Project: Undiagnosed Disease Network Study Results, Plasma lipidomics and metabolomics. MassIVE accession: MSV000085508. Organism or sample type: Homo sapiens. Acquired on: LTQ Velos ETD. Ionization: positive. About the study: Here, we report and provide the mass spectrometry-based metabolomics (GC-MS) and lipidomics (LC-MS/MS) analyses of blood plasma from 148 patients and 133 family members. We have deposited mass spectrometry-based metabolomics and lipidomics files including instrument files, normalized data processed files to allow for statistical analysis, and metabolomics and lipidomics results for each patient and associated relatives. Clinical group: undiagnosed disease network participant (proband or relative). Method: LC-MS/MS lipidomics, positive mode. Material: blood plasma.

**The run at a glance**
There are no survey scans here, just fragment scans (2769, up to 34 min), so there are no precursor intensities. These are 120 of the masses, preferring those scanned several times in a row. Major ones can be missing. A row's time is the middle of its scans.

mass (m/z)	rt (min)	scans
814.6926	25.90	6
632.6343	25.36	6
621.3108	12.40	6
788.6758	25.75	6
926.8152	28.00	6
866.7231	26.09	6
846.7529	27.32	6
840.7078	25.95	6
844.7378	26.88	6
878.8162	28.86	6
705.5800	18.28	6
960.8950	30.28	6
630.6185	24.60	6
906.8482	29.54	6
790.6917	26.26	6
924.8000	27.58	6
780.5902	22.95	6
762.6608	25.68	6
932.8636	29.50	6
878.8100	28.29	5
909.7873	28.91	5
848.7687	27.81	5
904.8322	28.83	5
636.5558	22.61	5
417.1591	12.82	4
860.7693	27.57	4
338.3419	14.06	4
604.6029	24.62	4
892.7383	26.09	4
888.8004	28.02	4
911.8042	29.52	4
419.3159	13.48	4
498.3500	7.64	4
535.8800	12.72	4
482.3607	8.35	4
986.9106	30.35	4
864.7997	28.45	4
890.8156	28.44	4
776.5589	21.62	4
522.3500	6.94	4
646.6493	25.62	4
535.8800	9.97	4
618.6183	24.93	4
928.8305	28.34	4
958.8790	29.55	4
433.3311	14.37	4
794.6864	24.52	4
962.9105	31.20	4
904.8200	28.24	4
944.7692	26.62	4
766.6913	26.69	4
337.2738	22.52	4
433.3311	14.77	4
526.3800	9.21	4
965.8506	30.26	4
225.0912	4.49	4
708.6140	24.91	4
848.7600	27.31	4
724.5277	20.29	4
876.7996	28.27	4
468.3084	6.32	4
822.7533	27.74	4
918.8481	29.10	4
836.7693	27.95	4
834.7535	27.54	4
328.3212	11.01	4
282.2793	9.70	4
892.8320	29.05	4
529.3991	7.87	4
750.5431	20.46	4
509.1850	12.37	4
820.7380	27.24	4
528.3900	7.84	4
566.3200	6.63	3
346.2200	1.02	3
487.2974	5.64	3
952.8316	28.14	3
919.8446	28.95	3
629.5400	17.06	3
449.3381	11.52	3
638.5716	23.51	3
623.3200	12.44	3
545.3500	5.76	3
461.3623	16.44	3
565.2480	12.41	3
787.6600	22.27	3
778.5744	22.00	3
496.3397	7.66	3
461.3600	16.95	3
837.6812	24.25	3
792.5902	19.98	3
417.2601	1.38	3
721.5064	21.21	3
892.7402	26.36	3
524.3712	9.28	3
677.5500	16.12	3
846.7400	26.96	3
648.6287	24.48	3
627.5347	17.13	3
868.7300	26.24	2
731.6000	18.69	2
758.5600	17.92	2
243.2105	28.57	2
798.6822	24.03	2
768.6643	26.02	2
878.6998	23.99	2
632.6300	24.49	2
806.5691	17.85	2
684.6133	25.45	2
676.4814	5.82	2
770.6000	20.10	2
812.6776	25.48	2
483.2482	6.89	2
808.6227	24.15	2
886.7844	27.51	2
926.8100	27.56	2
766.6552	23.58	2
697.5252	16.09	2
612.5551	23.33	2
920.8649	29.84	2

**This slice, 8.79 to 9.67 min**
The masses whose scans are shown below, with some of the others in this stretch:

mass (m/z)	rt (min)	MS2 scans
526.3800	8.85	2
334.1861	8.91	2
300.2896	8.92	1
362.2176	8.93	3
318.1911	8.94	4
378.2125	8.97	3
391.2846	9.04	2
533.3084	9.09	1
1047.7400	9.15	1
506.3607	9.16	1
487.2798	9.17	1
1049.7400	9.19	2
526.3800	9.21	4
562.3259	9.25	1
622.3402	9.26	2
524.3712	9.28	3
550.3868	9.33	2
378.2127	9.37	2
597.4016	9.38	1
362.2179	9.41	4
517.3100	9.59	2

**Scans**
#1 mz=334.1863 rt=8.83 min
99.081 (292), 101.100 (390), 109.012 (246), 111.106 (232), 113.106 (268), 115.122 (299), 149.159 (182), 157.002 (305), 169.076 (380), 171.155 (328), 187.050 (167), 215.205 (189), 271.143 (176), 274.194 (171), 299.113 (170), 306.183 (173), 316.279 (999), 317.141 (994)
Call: Ion formula probably C15H28NO7+. This scan alone may not settle the call.

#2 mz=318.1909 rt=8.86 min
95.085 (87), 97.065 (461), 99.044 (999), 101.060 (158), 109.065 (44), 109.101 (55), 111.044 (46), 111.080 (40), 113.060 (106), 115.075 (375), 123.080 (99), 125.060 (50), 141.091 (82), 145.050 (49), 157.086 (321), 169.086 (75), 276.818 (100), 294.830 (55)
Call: Ion C15H28NO6+, likely [M+NH4]+ of C15H24O6; structure open.
Chance of each structure for C15H24O6 [M+NH4]+: CC=COC1C(C2COC(C)(C)O2)OC2OC(C)(C)OC21 11%; none of these 89%

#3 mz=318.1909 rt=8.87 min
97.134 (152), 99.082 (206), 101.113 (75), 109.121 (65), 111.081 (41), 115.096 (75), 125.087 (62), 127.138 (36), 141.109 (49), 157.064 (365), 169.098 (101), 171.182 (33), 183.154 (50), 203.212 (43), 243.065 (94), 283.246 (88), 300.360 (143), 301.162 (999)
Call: Ion formula C15H28NO6+; adduct and structure open. This scan alone may not settle the call.

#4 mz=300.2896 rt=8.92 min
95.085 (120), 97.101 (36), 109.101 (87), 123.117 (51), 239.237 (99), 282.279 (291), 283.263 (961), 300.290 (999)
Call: Likely Palmitoylethanolamide, CCCCCCCCCCCCCCCC(=O)NCCO or a close isomer (C18H37NO2, [M+H]+). Class: Organonitrogen compounds.

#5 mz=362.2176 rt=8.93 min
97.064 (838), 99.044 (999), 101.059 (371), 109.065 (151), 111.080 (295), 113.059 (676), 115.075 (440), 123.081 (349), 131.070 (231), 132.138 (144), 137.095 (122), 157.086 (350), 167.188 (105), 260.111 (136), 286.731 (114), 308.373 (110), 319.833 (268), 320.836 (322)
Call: Assigned ions: 99.044 C5H7O2+, 97.064 C6H9O+. Ion C17H32NO7+, likely [M+NH4]+ of C17H28O7; structure open.

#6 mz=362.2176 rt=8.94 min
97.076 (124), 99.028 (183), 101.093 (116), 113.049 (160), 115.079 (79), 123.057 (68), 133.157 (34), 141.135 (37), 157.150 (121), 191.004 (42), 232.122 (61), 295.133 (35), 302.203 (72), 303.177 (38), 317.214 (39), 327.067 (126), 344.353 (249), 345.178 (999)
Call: Ion formula C17H32NO7+; adduct and structure open. This scan alone may not settle the call.

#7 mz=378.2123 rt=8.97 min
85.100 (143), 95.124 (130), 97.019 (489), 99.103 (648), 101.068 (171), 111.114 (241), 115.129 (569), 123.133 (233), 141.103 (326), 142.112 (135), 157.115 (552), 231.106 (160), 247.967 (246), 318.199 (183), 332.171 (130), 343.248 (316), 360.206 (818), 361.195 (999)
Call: Precursor loses C2H6O to 332.171. By mass alone: 141.103 C7H13N2O+.

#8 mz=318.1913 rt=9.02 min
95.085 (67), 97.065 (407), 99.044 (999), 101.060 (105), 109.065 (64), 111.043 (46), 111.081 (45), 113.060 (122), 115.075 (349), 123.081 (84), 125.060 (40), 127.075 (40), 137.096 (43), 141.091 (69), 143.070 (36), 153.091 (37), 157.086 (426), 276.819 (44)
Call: Ion C15H28NO6+, likely [M+NH4]+ of C15H24O6; structure open.
Chance of each structure for C15H24O6 [M+NH4]+: CC=COC1C(C2COC(C)(C)O2)OC2OC(C)(C)OC21 11%; none of these 89%

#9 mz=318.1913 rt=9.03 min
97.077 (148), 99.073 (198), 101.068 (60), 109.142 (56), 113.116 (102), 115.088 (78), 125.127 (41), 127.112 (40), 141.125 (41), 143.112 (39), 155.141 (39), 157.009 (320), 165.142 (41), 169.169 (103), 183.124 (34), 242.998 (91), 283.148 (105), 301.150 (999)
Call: Ion formula C15H28NO6+; adduct and structure open. This scan alone may not settle the call.

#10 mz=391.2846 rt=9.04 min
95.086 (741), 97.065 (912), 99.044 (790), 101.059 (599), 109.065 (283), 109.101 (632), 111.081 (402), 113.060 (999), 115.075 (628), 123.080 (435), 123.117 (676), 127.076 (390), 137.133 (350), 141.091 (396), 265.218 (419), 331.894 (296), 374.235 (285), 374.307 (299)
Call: Ion formula probably C24H39O4+.
Chance of each structure: Tasnemoxide A, CC1=C(CCC(C)(O)C=CCC2(C)CCC(C(C)C(=O)O)OO2)C(C)(C)CCC1 as [M+H-H2O]+ 9%; C=CC(=O)OCCCOC(=O)C1CCC2CC(C3CCC(C)CC3)CCC2C1 as [M+H]+ 4%; none of these 87%

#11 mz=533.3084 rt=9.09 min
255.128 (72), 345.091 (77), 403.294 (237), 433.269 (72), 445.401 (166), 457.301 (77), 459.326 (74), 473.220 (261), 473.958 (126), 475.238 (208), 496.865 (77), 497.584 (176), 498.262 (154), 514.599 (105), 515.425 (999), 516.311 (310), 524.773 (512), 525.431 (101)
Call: Ion formula probably C30H45O8+. This scan alone may not settle the call.

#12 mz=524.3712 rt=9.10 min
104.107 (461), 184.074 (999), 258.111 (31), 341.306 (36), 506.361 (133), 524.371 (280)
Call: [M+H]+ of LPC 18:0, C26H54NO7P (rule-based lipid annotation).

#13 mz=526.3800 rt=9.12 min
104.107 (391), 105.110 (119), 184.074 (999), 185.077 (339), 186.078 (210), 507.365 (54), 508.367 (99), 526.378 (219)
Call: Ion formula probably C26H55NO7P+. What was isolated is the M+2 isotope of that ion.

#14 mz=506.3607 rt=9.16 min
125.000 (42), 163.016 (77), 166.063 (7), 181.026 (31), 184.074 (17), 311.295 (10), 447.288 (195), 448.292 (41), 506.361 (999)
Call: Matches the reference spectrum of LPC O-18:2: C26H52NO6P, ion [M+H]+. (ether lysophosphatidylcholine)

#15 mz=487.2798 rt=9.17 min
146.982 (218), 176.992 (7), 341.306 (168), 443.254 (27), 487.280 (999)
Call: Assigned product ions: 443.254 C21H41NaO6P+, 341.306 C21H41O3+, 146.982 C2H5NaO4P+. Ion C23H45NaO7P+, likely [M+Na]+ of C23H45O7P; structure open. Class: Glycerophospholipids.
Chance of each structure for C23H45O7P [M+Na]+: CCCCCCCCCCCCCCCCCC(=O)OCC(O)COP1(=O)OCCO1 (in silico) 19%; none of these 81%

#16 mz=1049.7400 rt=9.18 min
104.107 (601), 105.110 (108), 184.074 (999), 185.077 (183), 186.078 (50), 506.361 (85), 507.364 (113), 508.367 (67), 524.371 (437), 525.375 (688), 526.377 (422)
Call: Ion formula probably C52H109N2O14P2+. What was isolated is the M+2 isotope of that ion.

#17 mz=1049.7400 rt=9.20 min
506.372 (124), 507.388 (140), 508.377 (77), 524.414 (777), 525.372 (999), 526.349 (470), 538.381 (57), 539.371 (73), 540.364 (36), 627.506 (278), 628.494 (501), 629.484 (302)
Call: Ion formula probably C52H109N2O14P2+. What was isolated is the M+2 isotope of that ion.

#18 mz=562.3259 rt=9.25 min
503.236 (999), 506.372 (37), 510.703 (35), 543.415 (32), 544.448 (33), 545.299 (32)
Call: Elutes with scan 12, and together they fit one molecule, C26H54NO7P, as [M+H]+ there and [M+K]+ here. So this ion is probably C26H54KNO7P+.

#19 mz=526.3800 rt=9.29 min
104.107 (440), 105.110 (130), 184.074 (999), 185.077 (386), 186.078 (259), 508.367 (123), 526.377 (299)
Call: Ion formula probably C26H55NO7P+. What was isolated is the M+2 isotope of that ion.

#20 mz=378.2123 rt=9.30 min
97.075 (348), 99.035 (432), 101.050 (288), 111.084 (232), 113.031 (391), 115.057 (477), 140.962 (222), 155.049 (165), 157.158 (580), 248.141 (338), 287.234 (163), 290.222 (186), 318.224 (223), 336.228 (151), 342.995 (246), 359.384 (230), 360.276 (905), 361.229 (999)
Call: By mass alone: 97.075 C5H9N2+.

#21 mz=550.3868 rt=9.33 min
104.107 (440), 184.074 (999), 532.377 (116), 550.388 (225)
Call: Fragments are those of a lysophosphatidylcholine. Mass fits LPC 20:1, C28H56NO7P, as [M+H]+.

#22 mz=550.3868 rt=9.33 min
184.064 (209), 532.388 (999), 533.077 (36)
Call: Ion formula C28H57NO7P+; adduct and structure open. This scan alone may not settle the call. Some main peaks are unassigned, so the spectrum may be mixed.

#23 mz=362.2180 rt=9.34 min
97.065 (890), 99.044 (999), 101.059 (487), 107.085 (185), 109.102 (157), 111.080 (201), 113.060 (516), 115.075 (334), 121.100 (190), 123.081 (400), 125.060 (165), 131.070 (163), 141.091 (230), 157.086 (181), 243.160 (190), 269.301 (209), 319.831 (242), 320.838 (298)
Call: Assigned ions: 113.060 C6H9O2+, 99.044 C5H7O2+, 97.065 C6H9O+. Ion C17H32NO7+, likely [M+NH4]+ of C17H28O7; structure open.

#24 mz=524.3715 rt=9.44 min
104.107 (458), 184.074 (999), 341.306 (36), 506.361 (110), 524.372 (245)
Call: Peaks explained: 506.361 C26H53NO6P+, 184.074 C5H15NO4P+, 104.107 C5H14NO+. lysophosphatidylcholine; LPC 18:0; C26H54NO7P; [M+H]+.

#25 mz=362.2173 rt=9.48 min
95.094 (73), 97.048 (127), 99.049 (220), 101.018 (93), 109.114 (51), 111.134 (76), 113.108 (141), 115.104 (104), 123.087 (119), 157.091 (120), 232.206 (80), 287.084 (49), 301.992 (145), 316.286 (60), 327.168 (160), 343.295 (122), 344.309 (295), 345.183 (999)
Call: Ion formula C17H32NO7+; adduct and structure open. This scan alone may not settle the call.

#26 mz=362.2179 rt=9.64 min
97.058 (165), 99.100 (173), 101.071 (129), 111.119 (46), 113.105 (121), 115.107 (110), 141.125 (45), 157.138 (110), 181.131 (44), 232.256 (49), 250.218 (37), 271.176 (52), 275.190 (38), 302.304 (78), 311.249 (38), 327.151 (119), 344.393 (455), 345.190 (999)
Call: Ion formula probably C17H32NO7+. This scan alone may not settle the call.

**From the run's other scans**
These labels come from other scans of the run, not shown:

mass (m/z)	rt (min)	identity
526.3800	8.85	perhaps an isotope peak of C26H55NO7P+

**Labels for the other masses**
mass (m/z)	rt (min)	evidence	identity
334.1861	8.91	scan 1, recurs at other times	tentatively C15H28NO7+ (perhaps background, or a peak's tail)
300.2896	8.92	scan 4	likely Palmitoylethanolamide or an isomer, C18H37NO2 [M+H]+
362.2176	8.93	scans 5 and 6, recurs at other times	probably C17H28O7 [M+NH4]+ (perhaps background, or a peak's tail)
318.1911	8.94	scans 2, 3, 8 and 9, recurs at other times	probably C15H24O6 [M+NH4]+ (perhaps background, or a peak's tail)
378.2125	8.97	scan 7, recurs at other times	unlabelled (perhaps background, or a peak's tail)
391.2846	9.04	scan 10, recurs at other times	tentatively C24H39O4+ (perhaps background, or a peak's tail)
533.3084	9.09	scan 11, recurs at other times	tentatively C30H45O8+ (perhaps background, or a peak's tail)
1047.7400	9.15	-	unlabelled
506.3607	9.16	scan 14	putatively LPC O-18:2, C26H52NO6P [M+H]+
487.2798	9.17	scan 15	probably C23H45O7P [M+Na]+
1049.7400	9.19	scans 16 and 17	perhaps an isotope peak of C52H109N2O14P2+
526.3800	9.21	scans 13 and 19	perhaps an isotope peak of C26H55NO7P+
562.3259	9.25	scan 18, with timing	probably [M+K]+ of the molecule that gives 524.3712 (LPC 18:0)
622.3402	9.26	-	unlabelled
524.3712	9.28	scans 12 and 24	LPC 18:0, C26H54NO7P [M+H]+
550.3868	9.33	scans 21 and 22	LPC 20:1, C28H56NO7P [M+H]+
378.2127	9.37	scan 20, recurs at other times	unlabelled (perhaps background, or a peak's tail)
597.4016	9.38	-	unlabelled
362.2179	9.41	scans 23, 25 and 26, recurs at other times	probably C17H28O7 [M+NH4]+ (perhaps background, or a peak's tail)
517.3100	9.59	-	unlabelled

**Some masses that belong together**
- At 9.28 min, 2 masses probably come from one molecule, LPC 18:0 (C26H54NO7P): 524.3712 [M+H]+ and 562.3259 [M+K]+.